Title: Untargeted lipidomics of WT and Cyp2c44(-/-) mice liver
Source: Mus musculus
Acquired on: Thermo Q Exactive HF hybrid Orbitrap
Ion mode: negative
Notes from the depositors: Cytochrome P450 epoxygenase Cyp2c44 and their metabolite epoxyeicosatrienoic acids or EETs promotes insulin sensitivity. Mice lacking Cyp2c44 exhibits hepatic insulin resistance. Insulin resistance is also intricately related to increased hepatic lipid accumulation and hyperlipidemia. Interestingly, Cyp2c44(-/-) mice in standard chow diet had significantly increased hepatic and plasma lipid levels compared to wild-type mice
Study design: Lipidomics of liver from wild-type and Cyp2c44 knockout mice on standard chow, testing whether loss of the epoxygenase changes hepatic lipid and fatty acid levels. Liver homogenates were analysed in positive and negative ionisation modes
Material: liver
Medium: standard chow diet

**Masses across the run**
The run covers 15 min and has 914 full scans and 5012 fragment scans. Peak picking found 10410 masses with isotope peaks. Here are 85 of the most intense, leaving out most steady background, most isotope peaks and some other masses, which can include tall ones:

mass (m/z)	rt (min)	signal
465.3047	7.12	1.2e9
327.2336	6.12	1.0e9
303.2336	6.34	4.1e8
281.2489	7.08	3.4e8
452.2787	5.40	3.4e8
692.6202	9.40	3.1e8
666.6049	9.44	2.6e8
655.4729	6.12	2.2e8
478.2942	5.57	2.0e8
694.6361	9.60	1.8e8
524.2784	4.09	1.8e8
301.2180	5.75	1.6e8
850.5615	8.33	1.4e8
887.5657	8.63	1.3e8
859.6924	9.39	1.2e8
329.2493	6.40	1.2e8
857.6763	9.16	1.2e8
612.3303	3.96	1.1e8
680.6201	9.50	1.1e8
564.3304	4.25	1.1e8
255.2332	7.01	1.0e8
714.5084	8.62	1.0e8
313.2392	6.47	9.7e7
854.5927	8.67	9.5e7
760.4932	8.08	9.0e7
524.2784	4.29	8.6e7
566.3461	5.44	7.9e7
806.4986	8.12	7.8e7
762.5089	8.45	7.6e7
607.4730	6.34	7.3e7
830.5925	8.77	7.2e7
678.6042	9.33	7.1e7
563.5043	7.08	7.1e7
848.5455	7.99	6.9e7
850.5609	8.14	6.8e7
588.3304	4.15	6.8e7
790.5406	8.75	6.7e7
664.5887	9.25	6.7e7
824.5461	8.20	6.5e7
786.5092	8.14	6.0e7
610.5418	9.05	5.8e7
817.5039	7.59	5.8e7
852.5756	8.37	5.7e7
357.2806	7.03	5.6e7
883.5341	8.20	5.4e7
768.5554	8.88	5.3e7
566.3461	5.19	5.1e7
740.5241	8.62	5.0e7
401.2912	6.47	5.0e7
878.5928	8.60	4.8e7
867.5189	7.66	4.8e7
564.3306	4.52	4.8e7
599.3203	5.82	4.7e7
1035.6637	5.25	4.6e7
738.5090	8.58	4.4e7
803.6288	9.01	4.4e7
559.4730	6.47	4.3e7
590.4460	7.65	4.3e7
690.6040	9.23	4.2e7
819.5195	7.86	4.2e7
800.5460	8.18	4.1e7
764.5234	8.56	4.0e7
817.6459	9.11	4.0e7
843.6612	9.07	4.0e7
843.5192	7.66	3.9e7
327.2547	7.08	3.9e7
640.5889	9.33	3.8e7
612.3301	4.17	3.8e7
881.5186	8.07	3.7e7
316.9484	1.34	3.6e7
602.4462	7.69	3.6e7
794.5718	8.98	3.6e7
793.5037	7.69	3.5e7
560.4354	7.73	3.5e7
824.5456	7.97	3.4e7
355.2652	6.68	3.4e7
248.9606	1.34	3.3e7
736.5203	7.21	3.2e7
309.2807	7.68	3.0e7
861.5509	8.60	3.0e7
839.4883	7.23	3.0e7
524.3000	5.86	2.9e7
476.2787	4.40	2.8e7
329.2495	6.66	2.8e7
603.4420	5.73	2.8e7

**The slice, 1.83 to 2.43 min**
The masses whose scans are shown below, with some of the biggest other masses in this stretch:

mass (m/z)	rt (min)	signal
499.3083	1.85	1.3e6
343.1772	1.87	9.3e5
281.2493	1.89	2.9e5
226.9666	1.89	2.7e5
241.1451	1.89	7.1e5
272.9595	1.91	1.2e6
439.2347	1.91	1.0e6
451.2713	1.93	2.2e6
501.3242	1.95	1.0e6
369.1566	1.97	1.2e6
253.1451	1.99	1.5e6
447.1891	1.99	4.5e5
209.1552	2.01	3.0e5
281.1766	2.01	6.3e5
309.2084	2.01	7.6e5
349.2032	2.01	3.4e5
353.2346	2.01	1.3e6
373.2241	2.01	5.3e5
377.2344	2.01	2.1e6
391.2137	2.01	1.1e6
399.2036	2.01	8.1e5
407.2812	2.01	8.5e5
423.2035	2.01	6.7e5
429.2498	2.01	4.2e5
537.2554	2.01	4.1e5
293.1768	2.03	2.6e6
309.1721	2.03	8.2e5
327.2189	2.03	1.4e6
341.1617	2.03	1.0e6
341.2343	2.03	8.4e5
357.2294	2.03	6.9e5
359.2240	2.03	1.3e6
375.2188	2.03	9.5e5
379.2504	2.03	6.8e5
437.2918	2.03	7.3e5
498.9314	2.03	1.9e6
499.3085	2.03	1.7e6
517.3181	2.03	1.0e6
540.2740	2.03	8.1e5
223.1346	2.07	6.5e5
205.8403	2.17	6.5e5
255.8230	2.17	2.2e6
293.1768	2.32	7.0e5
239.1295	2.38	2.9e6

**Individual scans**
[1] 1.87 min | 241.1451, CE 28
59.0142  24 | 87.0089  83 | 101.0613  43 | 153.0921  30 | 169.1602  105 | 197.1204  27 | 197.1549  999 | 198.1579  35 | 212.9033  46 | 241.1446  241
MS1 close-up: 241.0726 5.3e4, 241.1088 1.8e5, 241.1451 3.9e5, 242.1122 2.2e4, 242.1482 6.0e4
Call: Likely formula C13H22O4 ([M-H]-, ion C13H21O4-).
Peak assignments:
- 87.0089 C3H3O3-
- 101.0613 C5H9O2-
- 169.1602 C11H21O- loss of C2O3
- 197.1549 C12H21O2- loss of CO2
- 241.1446 C13H21O4- (precursor)

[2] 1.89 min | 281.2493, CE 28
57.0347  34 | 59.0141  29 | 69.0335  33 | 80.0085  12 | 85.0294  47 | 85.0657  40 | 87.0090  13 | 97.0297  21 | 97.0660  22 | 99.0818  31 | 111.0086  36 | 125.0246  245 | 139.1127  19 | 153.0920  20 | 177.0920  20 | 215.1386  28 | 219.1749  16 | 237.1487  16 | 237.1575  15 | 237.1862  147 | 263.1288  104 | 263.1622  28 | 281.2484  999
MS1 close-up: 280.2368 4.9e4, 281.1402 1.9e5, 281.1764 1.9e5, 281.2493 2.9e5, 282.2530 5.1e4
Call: Best ion formula, uncertain: C18H33O2-. The spectrum may be mixed.

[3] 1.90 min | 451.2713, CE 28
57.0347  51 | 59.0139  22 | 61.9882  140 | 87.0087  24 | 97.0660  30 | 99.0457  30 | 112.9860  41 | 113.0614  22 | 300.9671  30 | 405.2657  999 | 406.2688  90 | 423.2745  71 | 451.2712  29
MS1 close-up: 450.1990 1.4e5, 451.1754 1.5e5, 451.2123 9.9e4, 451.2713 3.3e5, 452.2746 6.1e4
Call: Ion formula C25H39O7-; adduct and structure open. Likely class: Steroids and steroid derivatives.
Peak assignments:
- 57.0347 C3H5O-
- 405.2657 C24H37O5- loss of CH2O2
- 423.2745 C24H39O6- loss of CO
- 451.2712 C25H39O7- (precursor)

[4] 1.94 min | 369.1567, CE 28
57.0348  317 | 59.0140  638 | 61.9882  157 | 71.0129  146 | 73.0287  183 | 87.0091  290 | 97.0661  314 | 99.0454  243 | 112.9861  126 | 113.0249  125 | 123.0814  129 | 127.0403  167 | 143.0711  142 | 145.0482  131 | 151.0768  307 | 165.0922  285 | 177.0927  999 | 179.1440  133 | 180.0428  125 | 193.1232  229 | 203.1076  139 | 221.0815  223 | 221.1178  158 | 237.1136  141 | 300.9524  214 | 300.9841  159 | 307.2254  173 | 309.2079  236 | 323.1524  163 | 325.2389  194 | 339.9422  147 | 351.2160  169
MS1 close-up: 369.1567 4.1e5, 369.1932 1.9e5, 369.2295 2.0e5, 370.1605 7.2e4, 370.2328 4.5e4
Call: Best ion formula, uncertain: C18H25O8-. This scan alone may not settle the call. The spectrum may be mixed.
Peak assignments:
- 57.0348 C3H5O-
- 59.0140 C2H3O2-
- 73.0287 C3H5O2-
- 87.0091 C3H3O3-
- 97.0661 C6H9O-
- 99.0454 C5H7O2-
- 113.0249 C5H5O3-
- 123.0814 C8H11O-
- 127.0403 C6H7O3-
- 143.0711 C7H11O3-
- 151.0768 C9H11O2-
- 165.0922 C10H13O2-
- 177.0927 C11H13O2-
- 179.1440 C12H19O-
- 180.0428 C9H8O4-•
- 193.1232 C12H17O2-
- 203.1076 C13H15O2-
- 221.0815 C12H13O4-
- 221.1178 C13H17O3-
- 237.1136 C13H17O4-

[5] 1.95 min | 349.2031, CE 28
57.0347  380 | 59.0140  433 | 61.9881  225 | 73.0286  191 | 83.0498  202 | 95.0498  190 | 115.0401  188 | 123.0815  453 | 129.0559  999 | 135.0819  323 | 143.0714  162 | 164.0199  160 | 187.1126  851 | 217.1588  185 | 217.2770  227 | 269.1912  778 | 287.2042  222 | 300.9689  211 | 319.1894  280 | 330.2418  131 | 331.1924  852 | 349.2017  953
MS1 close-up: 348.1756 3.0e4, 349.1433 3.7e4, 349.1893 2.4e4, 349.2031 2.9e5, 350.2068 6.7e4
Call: Ion formula C20H29O5-; adduct and structure open.
Peak assignments:
- 57.0347 C3H5O-
- 59.0140 C2H3O2-
- 83.0498 C5H7O-
- 95.0498 C6H7O-
- 115.0401 C5H7O3-
- 123.0815 C8H11O-
- 129.0559 C6H9O3-
- 135.0819 C9H11O-
- 143.0714 C7H11O3-
- 187.1126 C13H15O-
- 269.1912 C19H25O- loss of CH4O4
- 331.1924 C20H27O4- loss of H2O
- 349.2017 C20H29O5- (precursor)

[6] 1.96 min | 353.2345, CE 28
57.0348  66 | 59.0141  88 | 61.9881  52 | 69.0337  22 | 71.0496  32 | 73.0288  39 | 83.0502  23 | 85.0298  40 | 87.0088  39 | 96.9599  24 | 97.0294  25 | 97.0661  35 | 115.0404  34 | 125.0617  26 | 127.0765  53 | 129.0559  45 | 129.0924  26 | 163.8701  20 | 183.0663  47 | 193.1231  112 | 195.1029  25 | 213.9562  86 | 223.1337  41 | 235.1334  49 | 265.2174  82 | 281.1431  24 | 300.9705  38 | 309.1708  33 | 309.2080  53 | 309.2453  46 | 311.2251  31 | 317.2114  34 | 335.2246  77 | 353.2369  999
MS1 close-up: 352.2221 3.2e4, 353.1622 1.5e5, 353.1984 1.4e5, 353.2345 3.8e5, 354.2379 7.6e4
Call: Precursor loses H2O to 335.2246, C2H2O to 311.2251, CO2 to 309.2453. Small ions: 129.0924 C7H13O2-, 129.0559 C6H9O3-, 127.0765 C7H11O2-, 125.0617 C7H9O2-, 115.0404 C5H7O3-, 97.0661 C6H9O-, 87.0088 C3H3O3-, 85.0298 C4H5O2-, 83.0502 C5H7O-, 59.0141 C2H3O2-, 57.0348 C3H5O-.

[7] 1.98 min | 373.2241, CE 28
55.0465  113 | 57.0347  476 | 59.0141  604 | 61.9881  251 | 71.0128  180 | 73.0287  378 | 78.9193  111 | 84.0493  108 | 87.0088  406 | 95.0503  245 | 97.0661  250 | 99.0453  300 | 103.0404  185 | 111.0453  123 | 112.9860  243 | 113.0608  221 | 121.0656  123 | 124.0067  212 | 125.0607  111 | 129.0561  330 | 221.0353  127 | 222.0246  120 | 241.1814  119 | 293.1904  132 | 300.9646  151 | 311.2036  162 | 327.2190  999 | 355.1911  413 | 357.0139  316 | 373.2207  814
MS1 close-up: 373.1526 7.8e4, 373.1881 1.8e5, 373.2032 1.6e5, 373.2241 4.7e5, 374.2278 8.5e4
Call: Precursor loses CH2O2 to 327.2190, C5H8O4 to 241.1814. Candidate ion formulas, none certain: C19H33O7- 0.71. If C19H33O7-: fragments: 327.2190 C18H31O5-, 241.1814 C14H25O3-, 129.0561 C6H9O3-, 125.0607 C7H9O2-, 121.0656 C8H9O-, 113.0608 C6H9O2-, 111.0453 C6H7O2-, 103.0404 C4H7O3-, 99.0453 C5H7O2-, 97.0661 C6H9O-, 95.0503 C6H7O-, 87.0088 C3H3O3-, 73.0287 C3H5O2-, 59.0141 C2H3O2-, 57.0347 C3H5O-.

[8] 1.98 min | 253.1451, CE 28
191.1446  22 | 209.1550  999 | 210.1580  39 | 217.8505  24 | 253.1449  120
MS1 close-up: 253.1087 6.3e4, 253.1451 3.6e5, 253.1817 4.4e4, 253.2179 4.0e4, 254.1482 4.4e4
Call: Ion formula C14H21O4-; adduct and structure open.
Peak assignments:
- 209.1550 C13H21O2- loss of CO2
- 253.1449 C14H21O4- (precursor)

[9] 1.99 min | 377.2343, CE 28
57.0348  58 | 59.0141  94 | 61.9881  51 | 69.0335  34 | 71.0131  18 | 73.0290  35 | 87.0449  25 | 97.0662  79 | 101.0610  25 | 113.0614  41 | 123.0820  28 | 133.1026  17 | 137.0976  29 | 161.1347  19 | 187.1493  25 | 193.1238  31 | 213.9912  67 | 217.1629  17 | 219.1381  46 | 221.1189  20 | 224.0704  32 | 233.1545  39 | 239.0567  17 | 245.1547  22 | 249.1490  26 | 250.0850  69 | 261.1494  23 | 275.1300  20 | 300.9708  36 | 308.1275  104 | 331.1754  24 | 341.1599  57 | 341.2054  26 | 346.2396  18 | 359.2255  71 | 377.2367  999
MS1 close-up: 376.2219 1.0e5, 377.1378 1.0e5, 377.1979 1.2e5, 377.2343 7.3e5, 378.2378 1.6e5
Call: Small ions: 137.0976 C9H13O-, 133.1026 C10H13-, 123.0820 C8H11O-, 113.0614 C6H9O2-, 101.0610 C5H9O2-, 97.0662 C6H9O-, 87.0449 C4H7O2-, 73.0290 C3H5O2-, 59.0141 C2H3O2-, 57.0348 C3H5O-.

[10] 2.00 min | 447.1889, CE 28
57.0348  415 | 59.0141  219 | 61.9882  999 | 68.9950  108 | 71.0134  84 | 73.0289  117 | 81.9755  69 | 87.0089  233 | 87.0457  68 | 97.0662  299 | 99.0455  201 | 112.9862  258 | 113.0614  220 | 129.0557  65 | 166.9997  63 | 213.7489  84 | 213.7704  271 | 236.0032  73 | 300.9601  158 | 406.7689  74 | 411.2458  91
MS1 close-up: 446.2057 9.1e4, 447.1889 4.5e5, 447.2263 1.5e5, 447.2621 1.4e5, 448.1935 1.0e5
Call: Small ions: 129.0557 C6H9O3-, 113.0614 C6H9O2-, 99.0455 C5H7O2-, 97.0662 C6H9O-, 87.0457 C4H7O2-, 87.0089 C3H3O3-, 73.0289 C3H5O2-, 71.0134 C3H3O2-, 59.0141 C2H3O2-, 57.0348 C3H5O-.

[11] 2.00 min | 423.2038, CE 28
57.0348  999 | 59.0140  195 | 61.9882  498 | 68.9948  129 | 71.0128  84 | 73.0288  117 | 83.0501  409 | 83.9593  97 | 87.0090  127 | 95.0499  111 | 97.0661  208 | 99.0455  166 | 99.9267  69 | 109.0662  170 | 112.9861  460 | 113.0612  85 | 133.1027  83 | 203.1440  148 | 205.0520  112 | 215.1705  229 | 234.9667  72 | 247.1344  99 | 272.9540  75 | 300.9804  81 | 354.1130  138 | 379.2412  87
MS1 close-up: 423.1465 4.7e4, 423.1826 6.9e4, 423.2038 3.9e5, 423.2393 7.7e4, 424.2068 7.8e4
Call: Small ions: 133.1027 C10H13-, 113.0612 C6H9O2-, 109.0662 C7H9O-, 99.0455 C5H7O2-, 97.0661 C6H9O-, 87.0090 C3H3O3-, 59.0140 C2H3O2-, 57.0348 C3H5O-.

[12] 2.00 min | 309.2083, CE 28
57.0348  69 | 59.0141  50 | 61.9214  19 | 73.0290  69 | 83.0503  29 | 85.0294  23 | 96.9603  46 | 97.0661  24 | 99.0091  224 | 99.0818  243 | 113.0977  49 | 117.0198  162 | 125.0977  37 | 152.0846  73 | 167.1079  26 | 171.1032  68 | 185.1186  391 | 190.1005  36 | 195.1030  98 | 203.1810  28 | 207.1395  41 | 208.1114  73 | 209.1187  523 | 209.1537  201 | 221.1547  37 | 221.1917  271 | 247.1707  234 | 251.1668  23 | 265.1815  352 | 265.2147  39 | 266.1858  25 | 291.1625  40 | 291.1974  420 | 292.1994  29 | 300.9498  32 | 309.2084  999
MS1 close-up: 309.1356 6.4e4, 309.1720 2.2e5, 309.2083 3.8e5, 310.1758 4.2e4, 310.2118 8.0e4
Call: Ion formula C18H29O4-; adduct and structure open.
Peak assignments:
- 57.0348 C3H5O-
- 59.0141 C2H3O2-
- 73.0290 C3H5O2-
- 83.0503 C5H7O-
- 85.0294 C4H5O2-
- 97.0661 C6H9O-
- 99.0091 C4H3O3-
- 99.0818 C6H11O-
- 113.0977 C7H13O-
- 117.0198 C4H5O4-
- 125.0977 C8H13O-
- 152.0846 C9H12O2-•
- 167.1079 C10H15O2-
- 171.1032 C9H15O3-
- 185.1186 C10H17O3-
- 195.1030 C11H15O3-
- 203.1810 C15H23-
- 207.1395 C13H19O2-
- 208.1114 C12H16O3-•
- 209.1187 C12H17O3-
- 221.1547 C14H21O2- loss of C4H8O2
- 221.1917 C15H25O- loss of C3H4O3
- 247.1707 C16H23O2- loss of C2H6O2
- 265.1815 C16H25O3- loss of C2H4O
- 291.1974 C18H27O3- loss of H2O
- 309.2084 C18H29O4- (precursor)

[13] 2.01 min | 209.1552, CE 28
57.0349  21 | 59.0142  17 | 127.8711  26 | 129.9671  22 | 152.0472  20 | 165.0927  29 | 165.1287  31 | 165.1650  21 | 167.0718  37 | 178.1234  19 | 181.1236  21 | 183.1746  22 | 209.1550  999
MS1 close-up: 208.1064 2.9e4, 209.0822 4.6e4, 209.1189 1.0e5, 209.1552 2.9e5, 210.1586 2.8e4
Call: Best ion formula, uncertain: C13H21O2-. May be an in-source fragment.

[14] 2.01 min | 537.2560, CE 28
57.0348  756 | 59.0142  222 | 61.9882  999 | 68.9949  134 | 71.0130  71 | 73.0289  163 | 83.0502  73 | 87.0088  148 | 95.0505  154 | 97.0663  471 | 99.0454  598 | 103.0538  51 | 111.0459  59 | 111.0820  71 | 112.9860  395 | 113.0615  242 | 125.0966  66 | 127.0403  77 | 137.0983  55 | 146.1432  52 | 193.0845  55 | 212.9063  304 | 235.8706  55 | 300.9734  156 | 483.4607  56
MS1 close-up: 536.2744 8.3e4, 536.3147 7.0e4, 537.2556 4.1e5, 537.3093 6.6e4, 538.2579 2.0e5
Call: Best ion formula, uncertain: C24H41O13-. The call may need more than this one scan.
Peak assignments:
- 57.0348 C3H5O-
- 59.0142 C2H3O2-
- 71.0130 C3H3O2-
- 73.0289 C3H5O2-
- 83.0502 C5H7O-
- 87.0088 C3H3O3-
- 95.0505 C6H7O-
- 97.0663 C6H9O-
- 99.0454 C5H7O2-
- 111.0459 C6H7O2-
- 111.0820 C7H11O-
- 113.0615 C6H9O2-
- 125.0966 C8H13O-
- 127.0403 C6H7O3-
- 137.0983 C9H13O-

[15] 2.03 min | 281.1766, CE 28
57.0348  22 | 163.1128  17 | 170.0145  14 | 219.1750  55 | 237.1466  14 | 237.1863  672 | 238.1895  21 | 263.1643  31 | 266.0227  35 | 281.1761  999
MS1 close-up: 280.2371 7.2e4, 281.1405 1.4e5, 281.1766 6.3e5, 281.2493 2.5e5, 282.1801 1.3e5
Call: Likely formula C16H26O4 ([M-H]-, ion C16H25O4-).
Peak assignments:
- 219.1750 C15H23O- loss of CH2O3
- 237.1863 C15H25O2- loss of CO2
- 281.1761 C16H25O4- (precursor)

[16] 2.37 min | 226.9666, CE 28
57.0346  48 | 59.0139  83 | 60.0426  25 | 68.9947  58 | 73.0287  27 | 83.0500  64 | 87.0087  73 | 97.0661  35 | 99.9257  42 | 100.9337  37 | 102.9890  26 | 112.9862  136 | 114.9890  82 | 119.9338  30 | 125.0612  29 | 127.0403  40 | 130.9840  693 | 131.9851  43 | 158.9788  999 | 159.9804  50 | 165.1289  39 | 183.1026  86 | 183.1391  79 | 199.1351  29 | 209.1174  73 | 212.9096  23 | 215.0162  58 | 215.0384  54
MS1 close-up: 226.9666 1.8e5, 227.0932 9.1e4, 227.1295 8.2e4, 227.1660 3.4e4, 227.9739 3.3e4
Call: Unknown. The spectrum may be mixed.

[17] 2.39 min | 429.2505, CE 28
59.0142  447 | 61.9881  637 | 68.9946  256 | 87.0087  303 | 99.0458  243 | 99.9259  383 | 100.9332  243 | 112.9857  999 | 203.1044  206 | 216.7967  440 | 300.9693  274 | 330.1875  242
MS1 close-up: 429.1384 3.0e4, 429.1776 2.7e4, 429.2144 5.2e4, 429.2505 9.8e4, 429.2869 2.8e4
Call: Best ion formula, uncertain: C22H37O8-. This ion alone may not settle the call. Some main peaks are unassigned, so the spectrum may be mixed. The spectrum may be mixed.

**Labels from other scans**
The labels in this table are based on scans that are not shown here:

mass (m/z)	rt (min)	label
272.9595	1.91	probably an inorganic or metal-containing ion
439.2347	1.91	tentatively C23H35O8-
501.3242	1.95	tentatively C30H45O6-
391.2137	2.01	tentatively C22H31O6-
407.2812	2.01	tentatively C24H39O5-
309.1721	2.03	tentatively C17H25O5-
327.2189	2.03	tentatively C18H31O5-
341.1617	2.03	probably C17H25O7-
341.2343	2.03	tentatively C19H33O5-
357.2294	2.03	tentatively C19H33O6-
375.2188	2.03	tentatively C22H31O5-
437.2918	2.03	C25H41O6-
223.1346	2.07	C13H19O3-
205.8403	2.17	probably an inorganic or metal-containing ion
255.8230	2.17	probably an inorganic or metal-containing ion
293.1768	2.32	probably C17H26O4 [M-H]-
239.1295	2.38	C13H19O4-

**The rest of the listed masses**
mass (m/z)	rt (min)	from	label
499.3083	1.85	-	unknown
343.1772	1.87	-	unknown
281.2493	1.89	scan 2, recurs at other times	tentatively C18H33O2- (the spectrum may be mixed) (perhaps background, or a peak's tail)
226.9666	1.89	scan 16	unknown
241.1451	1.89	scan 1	probably C13H22O4 [M-H]-
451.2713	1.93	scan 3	C25H39O7-
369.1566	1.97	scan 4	tentatively C18H25O8- (the spectrum may be mixed)
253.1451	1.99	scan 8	C14H21O4-
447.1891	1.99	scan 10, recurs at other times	unknown (perhaps background, or a peak's tail)
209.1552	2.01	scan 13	tentatively C13H21O2-
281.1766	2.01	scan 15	probably C16H26O4 [M-H]-
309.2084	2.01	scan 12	C18H29O4-
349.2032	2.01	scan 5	C20H29O5-
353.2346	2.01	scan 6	unknown
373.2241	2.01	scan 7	unknown
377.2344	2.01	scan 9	unknown
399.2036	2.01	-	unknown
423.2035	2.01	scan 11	unknown
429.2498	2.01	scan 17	tentatively C22H37O8- (the spectrum may be mixed)
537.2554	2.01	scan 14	tentatively C24H41O13-
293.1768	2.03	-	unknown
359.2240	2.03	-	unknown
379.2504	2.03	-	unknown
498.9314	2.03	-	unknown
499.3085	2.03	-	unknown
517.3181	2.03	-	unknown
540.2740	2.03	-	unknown